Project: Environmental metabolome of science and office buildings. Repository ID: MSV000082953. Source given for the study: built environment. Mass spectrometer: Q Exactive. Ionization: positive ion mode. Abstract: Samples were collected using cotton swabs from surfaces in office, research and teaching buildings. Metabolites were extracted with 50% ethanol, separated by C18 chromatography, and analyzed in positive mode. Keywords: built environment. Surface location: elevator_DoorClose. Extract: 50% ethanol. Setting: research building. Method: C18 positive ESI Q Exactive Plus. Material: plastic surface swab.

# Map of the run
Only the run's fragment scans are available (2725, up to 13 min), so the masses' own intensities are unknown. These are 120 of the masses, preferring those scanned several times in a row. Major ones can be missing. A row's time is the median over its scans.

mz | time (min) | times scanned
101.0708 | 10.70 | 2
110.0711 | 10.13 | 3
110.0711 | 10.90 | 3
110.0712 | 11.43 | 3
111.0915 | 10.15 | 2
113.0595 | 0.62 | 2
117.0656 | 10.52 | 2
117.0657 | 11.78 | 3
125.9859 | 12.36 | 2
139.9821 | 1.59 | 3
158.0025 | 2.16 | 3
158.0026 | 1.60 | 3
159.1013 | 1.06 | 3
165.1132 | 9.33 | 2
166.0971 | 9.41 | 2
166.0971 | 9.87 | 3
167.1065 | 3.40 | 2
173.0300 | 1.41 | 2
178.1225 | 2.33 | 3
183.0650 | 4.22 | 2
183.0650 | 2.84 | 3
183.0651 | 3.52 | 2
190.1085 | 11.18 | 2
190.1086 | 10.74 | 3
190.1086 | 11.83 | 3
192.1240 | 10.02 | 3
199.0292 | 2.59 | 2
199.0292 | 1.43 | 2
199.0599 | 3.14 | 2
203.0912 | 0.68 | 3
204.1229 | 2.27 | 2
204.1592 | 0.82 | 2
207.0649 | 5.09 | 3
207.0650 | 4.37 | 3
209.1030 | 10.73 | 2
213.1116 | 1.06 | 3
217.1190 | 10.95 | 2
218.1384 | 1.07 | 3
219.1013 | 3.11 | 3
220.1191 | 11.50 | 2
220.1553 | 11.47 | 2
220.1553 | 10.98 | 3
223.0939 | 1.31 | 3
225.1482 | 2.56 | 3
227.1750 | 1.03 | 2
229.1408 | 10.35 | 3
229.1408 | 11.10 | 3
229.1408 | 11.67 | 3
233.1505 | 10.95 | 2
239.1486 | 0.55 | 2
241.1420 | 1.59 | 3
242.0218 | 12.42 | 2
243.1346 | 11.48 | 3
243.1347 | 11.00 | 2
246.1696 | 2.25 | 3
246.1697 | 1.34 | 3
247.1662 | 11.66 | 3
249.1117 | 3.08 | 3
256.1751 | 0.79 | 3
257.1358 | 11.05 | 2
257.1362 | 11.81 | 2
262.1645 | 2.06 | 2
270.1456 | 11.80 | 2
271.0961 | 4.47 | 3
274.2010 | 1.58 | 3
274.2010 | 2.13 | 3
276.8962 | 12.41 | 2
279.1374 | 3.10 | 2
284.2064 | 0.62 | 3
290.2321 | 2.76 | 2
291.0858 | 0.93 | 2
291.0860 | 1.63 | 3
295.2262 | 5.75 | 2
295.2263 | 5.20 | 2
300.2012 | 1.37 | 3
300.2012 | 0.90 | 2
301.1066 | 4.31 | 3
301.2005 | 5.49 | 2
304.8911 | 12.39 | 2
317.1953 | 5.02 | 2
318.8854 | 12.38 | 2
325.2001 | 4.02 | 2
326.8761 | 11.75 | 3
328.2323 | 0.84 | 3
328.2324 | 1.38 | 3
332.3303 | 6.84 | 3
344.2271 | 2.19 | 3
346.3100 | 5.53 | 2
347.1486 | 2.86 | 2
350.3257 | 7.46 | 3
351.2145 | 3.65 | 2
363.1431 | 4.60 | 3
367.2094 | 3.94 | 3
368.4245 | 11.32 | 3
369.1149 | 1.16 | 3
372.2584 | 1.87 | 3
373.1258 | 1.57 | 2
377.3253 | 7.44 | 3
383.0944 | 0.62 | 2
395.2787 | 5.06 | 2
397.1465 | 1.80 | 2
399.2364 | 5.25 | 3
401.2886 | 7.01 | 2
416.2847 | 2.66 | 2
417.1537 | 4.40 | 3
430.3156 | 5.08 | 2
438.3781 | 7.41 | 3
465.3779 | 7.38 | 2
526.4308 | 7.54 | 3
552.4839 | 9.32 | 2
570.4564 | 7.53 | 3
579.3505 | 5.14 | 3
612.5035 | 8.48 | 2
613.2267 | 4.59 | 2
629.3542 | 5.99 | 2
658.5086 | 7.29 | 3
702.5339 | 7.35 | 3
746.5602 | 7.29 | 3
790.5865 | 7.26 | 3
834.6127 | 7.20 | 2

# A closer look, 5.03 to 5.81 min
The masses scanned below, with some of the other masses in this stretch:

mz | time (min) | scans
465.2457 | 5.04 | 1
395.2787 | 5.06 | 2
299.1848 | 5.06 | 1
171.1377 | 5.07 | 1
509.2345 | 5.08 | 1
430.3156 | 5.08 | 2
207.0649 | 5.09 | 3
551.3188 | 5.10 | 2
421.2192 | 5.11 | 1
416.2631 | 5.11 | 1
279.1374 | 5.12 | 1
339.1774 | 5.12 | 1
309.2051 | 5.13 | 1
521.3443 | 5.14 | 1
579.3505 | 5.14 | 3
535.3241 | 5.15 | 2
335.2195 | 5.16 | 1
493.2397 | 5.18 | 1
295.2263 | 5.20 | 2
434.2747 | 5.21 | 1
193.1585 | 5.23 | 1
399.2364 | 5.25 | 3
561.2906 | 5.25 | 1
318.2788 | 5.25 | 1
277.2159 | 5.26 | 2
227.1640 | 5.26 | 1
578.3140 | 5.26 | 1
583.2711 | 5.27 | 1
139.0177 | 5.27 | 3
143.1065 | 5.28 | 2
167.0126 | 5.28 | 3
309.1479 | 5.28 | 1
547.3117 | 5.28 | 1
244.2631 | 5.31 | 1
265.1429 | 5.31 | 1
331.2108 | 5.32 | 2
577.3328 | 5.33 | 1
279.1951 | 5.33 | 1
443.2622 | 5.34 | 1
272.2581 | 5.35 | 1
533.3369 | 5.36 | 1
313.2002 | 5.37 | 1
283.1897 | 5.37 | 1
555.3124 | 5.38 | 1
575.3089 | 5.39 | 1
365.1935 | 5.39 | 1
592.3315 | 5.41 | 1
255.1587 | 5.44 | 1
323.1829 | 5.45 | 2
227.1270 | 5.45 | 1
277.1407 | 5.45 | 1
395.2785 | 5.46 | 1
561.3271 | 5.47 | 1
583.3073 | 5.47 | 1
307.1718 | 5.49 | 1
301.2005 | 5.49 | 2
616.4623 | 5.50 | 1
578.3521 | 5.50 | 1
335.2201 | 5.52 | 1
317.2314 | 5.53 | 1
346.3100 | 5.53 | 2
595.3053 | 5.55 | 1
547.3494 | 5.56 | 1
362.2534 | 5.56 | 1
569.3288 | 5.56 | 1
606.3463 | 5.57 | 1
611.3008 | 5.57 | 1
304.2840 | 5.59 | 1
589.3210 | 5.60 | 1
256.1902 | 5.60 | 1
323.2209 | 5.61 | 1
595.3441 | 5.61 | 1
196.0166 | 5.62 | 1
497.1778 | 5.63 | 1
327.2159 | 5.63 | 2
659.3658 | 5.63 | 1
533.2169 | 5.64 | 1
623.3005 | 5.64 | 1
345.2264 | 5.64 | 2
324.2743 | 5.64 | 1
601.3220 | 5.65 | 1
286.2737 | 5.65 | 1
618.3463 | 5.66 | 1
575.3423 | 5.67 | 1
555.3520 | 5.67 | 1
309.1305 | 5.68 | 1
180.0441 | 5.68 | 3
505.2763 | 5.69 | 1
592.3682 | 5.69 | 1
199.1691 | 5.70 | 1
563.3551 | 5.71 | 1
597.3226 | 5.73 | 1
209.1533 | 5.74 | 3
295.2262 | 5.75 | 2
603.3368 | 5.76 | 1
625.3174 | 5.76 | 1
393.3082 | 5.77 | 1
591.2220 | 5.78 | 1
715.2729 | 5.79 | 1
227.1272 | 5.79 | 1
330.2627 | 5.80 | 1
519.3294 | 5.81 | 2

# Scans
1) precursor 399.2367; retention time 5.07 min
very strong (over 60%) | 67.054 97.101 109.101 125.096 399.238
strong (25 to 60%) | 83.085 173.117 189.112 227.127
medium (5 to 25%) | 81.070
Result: Ion C21H35O7+, likely [M+H]+ of C21H34O7; structure open. (p = 0.72)

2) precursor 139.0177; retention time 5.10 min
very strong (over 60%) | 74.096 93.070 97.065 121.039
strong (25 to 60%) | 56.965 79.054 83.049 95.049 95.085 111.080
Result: Unknown.

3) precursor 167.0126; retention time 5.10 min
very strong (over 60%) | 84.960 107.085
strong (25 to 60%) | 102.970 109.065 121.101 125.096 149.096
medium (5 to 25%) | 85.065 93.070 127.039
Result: Reads as inorganic or metal-containing ion. A better scan would help confirm this. (p = 0.78)

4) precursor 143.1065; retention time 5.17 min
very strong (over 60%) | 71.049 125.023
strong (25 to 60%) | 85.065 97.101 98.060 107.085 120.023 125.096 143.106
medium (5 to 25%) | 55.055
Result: Losses from the precursor: H2O to 125.096, 2 H2O to 107.085, CH2O2 to 97.101. Assigned ions: 107.085 C8H11+, 85.065 C5H9O+, 71.049 C4H7O+. Composition C8H15O2+; not identified further. (p = 1.00)

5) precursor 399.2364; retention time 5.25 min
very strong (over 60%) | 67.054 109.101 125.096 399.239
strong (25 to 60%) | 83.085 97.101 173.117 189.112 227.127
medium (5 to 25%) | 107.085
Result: Ion C21H35O7+, likely [M+H]+ of C21H34O7; structure open. A better scan would help confirm this. (p = 0.80)

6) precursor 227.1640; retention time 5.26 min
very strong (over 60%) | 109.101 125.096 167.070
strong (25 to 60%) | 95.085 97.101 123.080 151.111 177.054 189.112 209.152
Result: Peaks explained: 125.096 C8H13O+, 109.101 C8H13+. Ion C13H23O3+, likely [M+H]+ of C13H22O3; structure open. (p = 0.92)

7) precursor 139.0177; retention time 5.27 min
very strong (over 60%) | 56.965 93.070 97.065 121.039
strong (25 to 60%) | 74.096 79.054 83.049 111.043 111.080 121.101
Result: Not annotated.

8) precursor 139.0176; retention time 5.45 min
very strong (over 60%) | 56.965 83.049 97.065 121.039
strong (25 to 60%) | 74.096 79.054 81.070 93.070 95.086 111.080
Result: No annotation.

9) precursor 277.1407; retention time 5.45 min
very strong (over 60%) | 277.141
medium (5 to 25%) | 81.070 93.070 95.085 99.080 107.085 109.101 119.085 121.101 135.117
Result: Fragments: 107.085 C8H11+, 95.085 C7H11+. Ion C14H22NaO4+, likely [M+Na]+ of C14H22O4; structure open. (p = 0.87)

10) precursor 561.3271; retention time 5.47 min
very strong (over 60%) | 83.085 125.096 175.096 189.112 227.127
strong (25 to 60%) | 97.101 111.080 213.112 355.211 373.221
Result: Fragment formulas: 189.112 C9H17O4+, 125.096 C8H13O+. Ion formula probably C28H49O11+.

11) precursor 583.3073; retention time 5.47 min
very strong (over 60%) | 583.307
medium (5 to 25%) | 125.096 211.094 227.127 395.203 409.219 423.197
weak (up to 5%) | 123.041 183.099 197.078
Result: Fragment formulas: 409.219 C20H34NaO7+, 395.203 C19H32NaO7+, 211.094 C9H16NaO4+. Ion formula probably C28H48NaO11+. (p = 0.57)

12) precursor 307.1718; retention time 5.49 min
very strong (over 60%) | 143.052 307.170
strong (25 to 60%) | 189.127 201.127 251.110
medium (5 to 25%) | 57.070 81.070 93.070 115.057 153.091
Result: Losses from the precursor: C4H8 to 251.110. Formula candidates: C18H27O2S+, score 0.63. Under C18H27O2S+: fragment formulas: 251.110 C14H19O2S+, 201.127 C14H17O+, 189.127 C13H17O+, 143.052 C7H11OS+, 93.070 C7H9+, 57.070 C4H9+.

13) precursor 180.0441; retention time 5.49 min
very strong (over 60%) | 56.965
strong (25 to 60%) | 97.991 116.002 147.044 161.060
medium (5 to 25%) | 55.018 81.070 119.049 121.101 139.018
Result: Fragments with one fitting formula: 55.018 C3H3O+.

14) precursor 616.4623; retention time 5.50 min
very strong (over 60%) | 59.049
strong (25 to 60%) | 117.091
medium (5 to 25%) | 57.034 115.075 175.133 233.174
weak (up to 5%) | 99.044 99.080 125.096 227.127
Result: Fragments: 233.174 C12H25O4+, 175.133 C9H19O3+, 117.091 C6H13O2+, 115.075 C6H11O2+, 59.049 C3H7O+, 57.034 C3H5O+. [M+NH4]+ of C30H62O11, probably PPG (10), CC(O)COC(C)COC(C)COC(C)COC(C)COC(C)COC(C)COC(C)COC(C)COC(C)CO. (p = 0.80).
Structure candidates for C30H62O11 [M+NH4]+, most likely first: PPG (10), CC(O)COC(C)COC(C)COC(C)COC(C)COC(C)COC(C)COC(C)COC(C)COC(C)CO, p=0.80; CC(O)COC(C)COC(C)COC(C)COC(C)COCC(C)OCC(C)OCC(C)OCC(C)OCC(C)O, p=0.06; none of these, p=0.14

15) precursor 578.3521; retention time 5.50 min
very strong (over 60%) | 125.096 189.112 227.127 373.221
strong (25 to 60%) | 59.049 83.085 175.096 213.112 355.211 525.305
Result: Fragments: 373.221 C19H33O7+, 227.127 C12H19O4+, 189.112 C9H17O4+, 125.096 C8H13O+. Ion formula probably C28H52NO11+.

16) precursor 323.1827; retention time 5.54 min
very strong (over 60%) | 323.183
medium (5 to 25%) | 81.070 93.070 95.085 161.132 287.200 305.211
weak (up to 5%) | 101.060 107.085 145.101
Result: Fragments: 161.132 C12H17+, 95.085 C7H11+, 93.070 C7H9+, 81.070 C6H9+. Ion C16H28NaO5+, likely [M+Na]+ of C16H28O5; structure open. (p = 0.87)

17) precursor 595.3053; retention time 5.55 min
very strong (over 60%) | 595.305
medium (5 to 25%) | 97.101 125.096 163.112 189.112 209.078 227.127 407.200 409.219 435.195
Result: Fragments with one fitting formula: 163.112 C11H15O+, 125.096 C8H13O+, 97.101 C7H13+.

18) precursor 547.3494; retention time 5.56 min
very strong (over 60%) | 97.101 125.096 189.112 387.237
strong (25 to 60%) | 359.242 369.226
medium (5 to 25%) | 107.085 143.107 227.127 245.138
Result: Fragments: 387.237 C20H35O7+, 189.112 C9H17O4+, 125.096 C8H13O+. Ion C28H51O10+, likely [M+H]+ of C28H50O10; structure open. (p = 0.85)

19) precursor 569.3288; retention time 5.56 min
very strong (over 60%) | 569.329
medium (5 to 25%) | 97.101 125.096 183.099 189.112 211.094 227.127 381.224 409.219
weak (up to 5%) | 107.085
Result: Fragments: 409.219 C20H34NaO7+, 381.224 C19H34NaO6+, 227.127 C12H19O4+, 211.094 C9H16NaO4+, 125.096 C8H13O+, 97.101 C7H13+. Ion formula probably C28H50NaO10+.

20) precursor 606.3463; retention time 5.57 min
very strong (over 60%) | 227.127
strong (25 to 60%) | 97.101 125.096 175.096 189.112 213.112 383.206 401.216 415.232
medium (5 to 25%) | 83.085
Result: Peaks explained: 401.216 C20H33O8+, 227.127 C12H19O4+, 213.112 C11H17O4+, 189.112 C9H17O4+. Ion formula probably C29H52NO12+.

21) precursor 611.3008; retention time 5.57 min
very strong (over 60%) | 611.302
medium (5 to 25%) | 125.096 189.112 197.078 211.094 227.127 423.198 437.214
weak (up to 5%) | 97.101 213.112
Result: Peaks explained: 437.214 C21H34NaO8+, 423.198 C20H32NaO8+, 227.127 C12H19O4+, 211.094 C9H16NaO4+, 197.078 C8H14NaO4+, 125.096 C8H13O+. Ion formula probably C29H48NaO12+.

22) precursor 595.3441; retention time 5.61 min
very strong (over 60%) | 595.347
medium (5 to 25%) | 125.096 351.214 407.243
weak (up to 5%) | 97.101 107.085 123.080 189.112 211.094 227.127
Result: Ion formula probably C30H52NaO10+. Another ion of the same compound would help confirm this. (p = 0.70)

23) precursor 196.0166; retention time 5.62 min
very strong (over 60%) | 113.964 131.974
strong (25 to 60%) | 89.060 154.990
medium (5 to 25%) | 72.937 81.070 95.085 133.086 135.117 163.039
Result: Reads as iron adduct ion (FeC6H10N3O+). (p = 0.60)

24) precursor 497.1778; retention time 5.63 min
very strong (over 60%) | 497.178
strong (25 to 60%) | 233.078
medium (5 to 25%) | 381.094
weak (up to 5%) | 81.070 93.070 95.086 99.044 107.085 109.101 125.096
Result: Ion formula probably C25H30NaO9+. A better scan would help confirm this. (p = 0.80)

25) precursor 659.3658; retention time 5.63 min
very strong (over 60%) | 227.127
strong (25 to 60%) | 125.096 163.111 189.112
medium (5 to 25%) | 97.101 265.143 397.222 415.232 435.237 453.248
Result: Fragments with one fitting formula: 163.111 C11H15O+, 125.096 C8H13O+, 97.101 C7H13+. Formula candidates: C32H56N2O10P+, score 0.36.

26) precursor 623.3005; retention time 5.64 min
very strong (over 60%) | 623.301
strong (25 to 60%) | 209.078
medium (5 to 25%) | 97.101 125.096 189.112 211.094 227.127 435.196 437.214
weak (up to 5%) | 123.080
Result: Assigned product ions: 437.214 C21H34NaO8+, 227.127 C12H19O4+, 211.094 C9H16NaO4+, 209.078 C9H14NaO4+, 189.112 C9H17O4+, 125.096 C8H13O+. Ion formula probably C30H48NaO12+. (p = 0.58)

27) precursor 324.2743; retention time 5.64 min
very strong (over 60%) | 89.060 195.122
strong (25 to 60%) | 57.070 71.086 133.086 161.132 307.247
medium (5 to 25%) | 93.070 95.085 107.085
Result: Losses from the precursor: NH3 to 307.247. Assigned ions: 195.122 C8H19O5+, 161.132 C12H17+, 133.086 C6H13O3+, 89.060 C4H9O2+. [M+NH4]+ of C16H34O5; best candidate, uncertain: CCCCCCCCOCCOCCOCCOCCO. (p = 0.62). Class: Organooxygen compounds.
Structure candidates for C16H34O5 [M+NH4]+, most likely first: CCCCCCCCOCCOCCOCCOCCO, p=0.62; none of these, p=0.38

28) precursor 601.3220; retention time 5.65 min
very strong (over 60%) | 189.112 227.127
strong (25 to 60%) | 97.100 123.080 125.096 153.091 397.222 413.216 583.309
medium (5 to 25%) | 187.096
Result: Assigned ions: 413.216 C21H33O8+, 227.127 C12H19O4+, 189.112 C9H17O4+, 125.096 C8H13O+. Ion C30H49O12+, likely [M+H]+ of C30H48O12; structure open. (p = 0.93)

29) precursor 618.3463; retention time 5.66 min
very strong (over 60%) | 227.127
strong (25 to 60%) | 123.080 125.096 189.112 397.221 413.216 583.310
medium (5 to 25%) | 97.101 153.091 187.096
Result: Comes out with scan 28, and together they fit one molecule, C30H48O12, as [M+H]+ there and [M+NH4]+ here. So this ion is probably C30H52NO12+.

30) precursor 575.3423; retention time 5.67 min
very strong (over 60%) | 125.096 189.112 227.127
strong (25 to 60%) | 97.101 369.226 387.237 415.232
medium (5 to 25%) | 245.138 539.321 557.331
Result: Losses from the precursor: H2O to 557.331, 2 H2O to 539.321. Ion formula probably C29H51O11+.

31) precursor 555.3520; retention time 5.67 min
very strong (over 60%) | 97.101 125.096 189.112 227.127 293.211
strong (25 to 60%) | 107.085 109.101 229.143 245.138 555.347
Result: Fragment formulas: 293.211 C18H29O3+, 229.143 C12H21O4+, 227.127 C12H19O4+, 189.112 C9H17O4+, 125.096 C8H13O+, 97.101 C7H13+. Ion formula probably C30H51O9+. (p = 0.78)

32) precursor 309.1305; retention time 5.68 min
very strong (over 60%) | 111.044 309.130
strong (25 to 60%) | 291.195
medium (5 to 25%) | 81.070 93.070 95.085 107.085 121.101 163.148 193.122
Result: Fragments with one fitting formula: 121.101 C9H13+, 111.044 C6H7O2+, 95.085 C7H11+, 93.070 C7H9+, 81.070 C6H9+. Formula candidates: C14H22NaO6+, score 0.08.

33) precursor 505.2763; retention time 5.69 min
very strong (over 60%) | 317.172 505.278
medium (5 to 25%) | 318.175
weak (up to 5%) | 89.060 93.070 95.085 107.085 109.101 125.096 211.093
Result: Ion C26H42NaO8+, likely [M+Na]+ of C26H42O8; structure open. (p = 0.96)

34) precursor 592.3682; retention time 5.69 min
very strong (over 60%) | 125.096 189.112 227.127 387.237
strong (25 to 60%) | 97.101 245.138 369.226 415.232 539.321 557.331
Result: Assigned ions: 227.127 C12H19O4+, 189.112 C9H17O4+. Ion C29H54NO11+, likely [M+NH4]+ of C29H50O11; structure open. (p = 1.00)

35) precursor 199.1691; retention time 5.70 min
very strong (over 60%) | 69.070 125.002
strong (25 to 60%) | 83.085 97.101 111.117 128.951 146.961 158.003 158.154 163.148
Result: Assigned product ions: 163.148 C12H19+, 111.117 C8H15+, 69.070 C5H9+. Composition C12H23O2+; not identified further. May be an in-source fragment. (p = 1.00)

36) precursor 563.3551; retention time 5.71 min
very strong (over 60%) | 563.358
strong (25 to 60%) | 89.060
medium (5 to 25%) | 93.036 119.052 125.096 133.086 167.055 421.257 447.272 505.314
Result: Fragments with one fitting formula: 133.086 C6H13O3+, 125.096 C8H13O+, 89.060 C4H9O2+. Possible markers: 133.086 (polyethylene glycol unit), 89.060 (polyethylene glycol unit).

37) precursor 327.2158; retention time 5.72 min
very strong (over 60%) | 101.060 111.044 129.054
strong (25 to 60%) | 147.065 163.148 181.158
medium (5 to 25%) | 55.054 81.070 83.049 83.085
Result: Peaks explained: 181.158 C12H21O+, 163.148 C12H19+, 147.065 C6H11O4+, 129.054 C6H9O3+, 101.060 C5H9O2+, 83.049 C5H7O+. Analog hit: 3-hydroxylauroyl glutamic acid | CCCCCCCCCC(O)CC(=O)NC(CCC(=O)O)C(=O)O | [M+H-H2O]+ | delta -0.9952 | +CH -N. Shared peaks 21, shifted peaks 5. Ion formula C18H31O5+. The scaffold is a hypothesis.

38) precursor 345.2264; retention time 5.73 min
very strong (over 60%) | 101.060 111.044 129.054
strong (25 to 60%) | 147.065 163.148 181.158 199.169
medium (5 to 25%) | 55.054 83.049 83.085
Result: Fragment formulas: 181.158 C12H21O+, 163.148 C12H19+, 147.065 C6H11O4+, 129.054 C6H9O3+, 101.060 C5H9O2+, 83.049 C5H7O+. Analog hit: 3-hydroxylauroyl glutamic acid | CCCCCCCCCC(O)CC(=O)NC(CCC(=O)O)C(=O)O | [M+H]+ | delta -0.9952 | +CH -N. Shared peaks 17, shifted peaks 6. Formula C18H32O6, [M+H]+. Treat the relationship as a lead only.

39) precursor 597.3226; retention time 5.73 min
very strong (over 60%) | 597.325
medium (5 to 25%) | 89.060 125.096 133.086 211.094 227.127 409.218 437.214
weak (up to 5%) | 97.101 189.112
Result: Comes out with scan 34, and the two masses fit one molecule, C29H50O11, as [M+NH4]+ there and [M+Na]+ here. That would make the ion C29H50NaO11+.

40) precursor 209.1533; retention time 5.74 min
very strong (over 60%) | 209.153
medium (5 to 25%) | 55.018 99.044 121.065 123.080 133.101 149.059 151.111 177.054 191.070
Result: Fragment formulas: 123.080 C8H11O+, 55.018 C3H3O+. Composition C13H21O2+; not identified further. (p = 1.00)

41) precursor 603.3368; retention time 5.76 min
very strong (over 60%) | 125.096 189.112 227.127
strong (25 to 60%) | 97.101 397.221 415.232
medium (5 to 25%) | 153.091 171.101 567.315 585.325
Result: Losses from the precursor: H2O to 585.325, 2 H2O to 567.315. Assigned product ions: 415.232 C21H35O8+, 227.127 C12H19O4+, 189.112 C9H17O4+, 125.096 C8H13O+. Ion formula probably C30H51O12+.

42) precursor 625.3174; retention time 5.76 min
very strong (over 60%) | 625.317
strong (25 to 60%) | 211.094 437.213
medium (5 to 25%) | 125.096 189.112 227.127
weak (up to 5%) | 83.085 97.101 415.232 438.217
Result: Fragments: 437.213 C21H34NaO8+, 227.127 C12H19O4+, 211.094 C9H16NaO4+, 189.112 C9H17O4+, 125.096 C8H13O+, 97.101 C7H13+. Ion formula probably C30H50NaO12+.

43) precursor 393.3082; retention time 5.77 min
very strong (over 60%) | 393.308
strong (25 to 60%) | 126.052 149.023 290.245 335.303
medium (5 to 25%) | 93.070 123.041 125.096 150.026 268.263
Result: Composition C21H42N2NaO3+; not identified further. Another ion of the same compound would help confirm this. (p = 0.91)

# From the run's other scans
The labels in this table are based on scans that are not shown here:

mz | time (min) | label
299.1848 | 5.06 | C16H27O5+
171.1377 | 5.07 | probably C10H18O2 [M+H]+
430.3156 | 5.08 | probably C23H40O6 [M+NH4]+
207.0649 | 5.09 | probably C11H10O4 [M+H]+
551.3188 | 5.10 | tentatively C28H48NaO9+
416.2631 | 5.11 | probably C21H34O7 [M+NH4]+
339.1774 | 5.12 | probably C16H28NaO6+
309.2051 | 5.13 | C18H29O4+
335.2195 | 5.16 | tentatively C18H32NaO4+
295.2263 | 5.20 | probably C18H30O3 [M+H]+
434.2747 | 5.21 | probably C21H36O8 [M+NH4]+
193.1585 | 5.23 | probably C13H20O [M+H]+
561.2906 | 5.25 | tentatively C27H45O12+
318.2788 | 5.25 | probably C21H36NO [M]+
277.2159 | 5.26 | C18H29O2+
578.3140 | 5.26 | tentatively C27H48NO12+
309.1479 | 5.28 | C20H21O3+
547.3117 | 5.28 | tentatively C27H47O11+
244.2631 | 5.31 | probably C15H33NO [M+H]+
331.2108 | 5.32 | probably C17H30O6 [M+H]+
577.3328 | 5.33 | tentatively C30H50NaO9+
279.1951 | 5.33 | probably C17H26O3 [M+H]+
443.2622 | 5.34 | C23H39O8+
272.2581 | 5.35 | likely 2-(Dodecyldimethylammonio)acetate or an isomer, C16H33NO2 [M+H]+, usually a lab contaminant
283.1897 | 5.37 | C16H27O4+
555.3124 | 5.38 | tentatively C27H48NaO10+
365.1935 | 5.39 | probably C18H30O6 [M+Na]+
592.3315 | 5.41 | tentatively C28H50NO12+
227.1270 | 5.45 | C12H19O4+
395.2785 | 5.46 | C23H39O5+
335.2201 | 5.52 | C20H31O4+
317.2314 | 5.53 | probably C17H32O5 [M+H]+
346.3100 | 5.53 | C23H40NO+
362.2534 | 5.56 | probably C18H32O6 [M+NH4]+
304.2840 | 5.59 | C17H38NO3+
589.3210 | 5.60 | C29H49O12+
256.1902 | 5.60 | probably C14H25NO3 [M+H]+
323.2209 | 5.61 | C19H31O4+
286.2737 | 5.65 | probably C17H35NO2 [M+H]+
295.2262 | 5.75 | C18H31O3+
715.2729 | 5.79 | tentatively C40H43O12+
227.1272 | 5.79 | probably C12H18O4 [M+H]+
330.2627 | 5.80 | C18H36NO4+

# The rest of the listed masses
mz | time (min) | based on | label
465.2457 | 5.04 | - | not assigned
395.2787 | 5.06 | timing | probably [M+H-H2O]+ of the molecule that gives 430.3156 (C23H40O6)
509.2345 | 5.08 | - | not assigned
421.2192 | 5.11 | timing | probably [M+Na]+ of the molecule that gives 416.2631 (C21H34O7)
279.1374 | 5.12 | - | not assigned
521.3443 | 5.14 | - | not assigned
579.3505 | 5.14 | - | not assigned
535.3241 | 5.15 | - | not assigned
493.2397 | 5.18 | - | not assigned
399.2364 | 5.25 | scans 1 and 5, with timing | probably [M+H-H2O]+ of the molecule that gives 434.2747 (C21H36O8)
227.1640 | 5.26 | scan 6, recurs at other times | probably C13H22O3 [M+H]+ (perhaps background, or a peak's tail)
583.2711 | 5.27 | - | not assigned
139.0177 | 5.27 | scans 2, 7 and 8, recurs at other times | not assigned (perhaps background, or a peak's tail)
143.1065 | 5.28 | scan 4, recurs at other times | C8H15O2+ (perhaps background, or a peak's tail)
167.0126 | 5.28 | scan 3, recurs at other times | probably an inorganic or metal-containing ion (perhaps background, or a peak's tail)
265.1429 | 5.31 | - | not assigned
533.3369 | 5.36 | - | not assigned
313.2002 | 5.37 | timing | probably [M+H-H2O]+ of the molecule that gives 331.2108 (C17H30O6)
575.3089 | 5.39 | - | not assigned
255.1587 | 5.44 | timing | probably [M+H]+ of the molecule that gives 277.1407 (C14H22O4)
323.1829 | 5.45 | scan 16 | probably C16H28O5 [M+Na]+
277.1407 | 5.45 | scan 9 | probably C14H22O4 [M+Na]+
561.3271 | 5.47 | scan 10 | tentatively C28H49O11+
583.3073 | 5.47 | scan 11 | tentatively C28H48NaO11+
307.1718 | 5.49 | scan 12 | not assigned
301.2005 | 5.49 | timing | probably [M+H]+ of the molecule that gives 323.1829 (C16H28O5)
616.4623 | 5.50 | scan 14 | likely PPG (10), C30H62O11 [M+NH4]+, usually a lab contaminant
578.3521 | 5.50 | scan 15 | tentatively C28H52NO11+
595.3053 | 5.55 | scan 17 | not assigned
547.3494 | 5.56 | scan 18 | probably C28H50O10 [M+H]+
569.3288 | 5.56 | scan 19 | tentatively C28H50NaO10+
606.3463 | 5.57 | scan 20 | tentatively C29H52NO12+
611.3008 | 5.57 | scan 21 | tentatively C29H48NaO12+
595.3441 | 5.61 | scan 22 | tentatively C30H52NaO10+
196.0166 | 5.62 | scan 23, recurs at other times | probably an iron adduct ion (perhaps background, or a peak's tail)
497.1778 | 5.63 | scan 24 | tentatively C25H30NaO9+
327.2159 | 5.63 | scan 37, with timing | probably [M+H-H2O]+ of the molecule that gives 345.2264 (C18H32O6)
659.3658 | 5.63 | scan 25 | not assigned
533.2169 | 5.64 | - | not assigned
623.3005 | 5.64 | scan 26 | tentatively C30H48NaO12+
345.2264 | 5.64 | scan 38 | probably C18H32O6 [M+H]+
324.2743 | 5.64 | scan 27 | tentatively CCCCCCCCOCCOCCOCCOCCO, C16H34O5 [M+NH4]+, usually a lab contaminant
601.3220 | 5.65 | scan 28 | probably C30H48O12 [M+H]+
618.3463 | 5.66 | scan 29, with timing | probably [M+NH4]+ of the molecule that gives 601.3220 (C30H48O12)
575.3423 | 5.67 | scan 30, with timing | probably [M+H]+ of the molecule that gives 592.3682 (C29H50O11)
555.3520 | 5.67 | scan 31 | tentatively C30H51O9+
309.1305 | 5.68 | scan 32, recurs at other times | not assigned (perhaps background, or a peak's tail)
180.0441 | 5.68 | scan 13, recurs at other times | not assigned (perhaps background, or a peak's tail)
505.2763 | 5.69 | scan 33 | probably C26H42O8 [M+Na]+
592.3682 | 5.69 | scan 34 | probably C29H50O11 [M+NH4]+
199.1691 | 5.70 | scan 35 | C12H23O2+
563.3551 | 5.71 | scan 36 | not assigned
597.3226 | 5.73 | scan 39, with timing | probably [M+Na]+ of the molecule that gives 592.3682 (C29H50O11)
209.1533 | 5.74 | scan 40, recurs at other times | C13H21O2+ (perhaps background, or a peak's tail)
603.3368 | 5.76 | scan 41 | tentatively C30H51O12+
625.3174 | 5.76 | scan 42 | tentatively C30H50NaO12+
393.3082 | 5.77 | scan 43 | probably C21H42N2NaO3+
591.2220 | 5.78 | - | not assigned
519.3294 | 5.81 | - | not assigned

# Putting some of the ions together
- At 5.08 min, 2 masses probably come from one molecule, C23H40O6: 430.3156 [M+NH4]+ and 395.2787 [M+H-H2O]+.
- At 5.11 min, 2 masses probably come from one molecule, C21H34O7: 416.2631 [M+NH4]+ and 421.2192 [M+Na]+.
- At 5.21 min, 2 masses probably come from one molecule, C21H36O8: 434.2747 [M+NH4]+ and 399.2364 [M+H-H2O]+.
- At 5.32 min, 2 masses probably come from one molecule, C17H30O6: 331.2108 [M+H]+ and 313.2002 [M+H-H2O]+.
- At 5.45 min, 2 masses probably come from one molecule, C16H28O5: 323.1829 [M+Na]+ and 301.2005 [M+H]+.
- At 5.45 min, 2 masses probably come from one molecule, C14H22O4: 277.1407 [M+Na]+ and 255.1587 [M+H]+.
- At 5.64 min, 2 masses probably come from one molecule, C18H32O6: 345.2264 [M+H]+ and 327.2159 [M+H-H2O]+.
- At 5.65 min, 2 masses probably come from one molecule, C30H48O12: 601.3220 [M+H]+ and 618.3463 [M+NH4]+.
- At 5.69 min, 3 masses probably come from one molecule, C29H50O11: 592.3682 [M+NH4]+, 575.3423 [M+H]+ and 597.3226 [M+Na]+.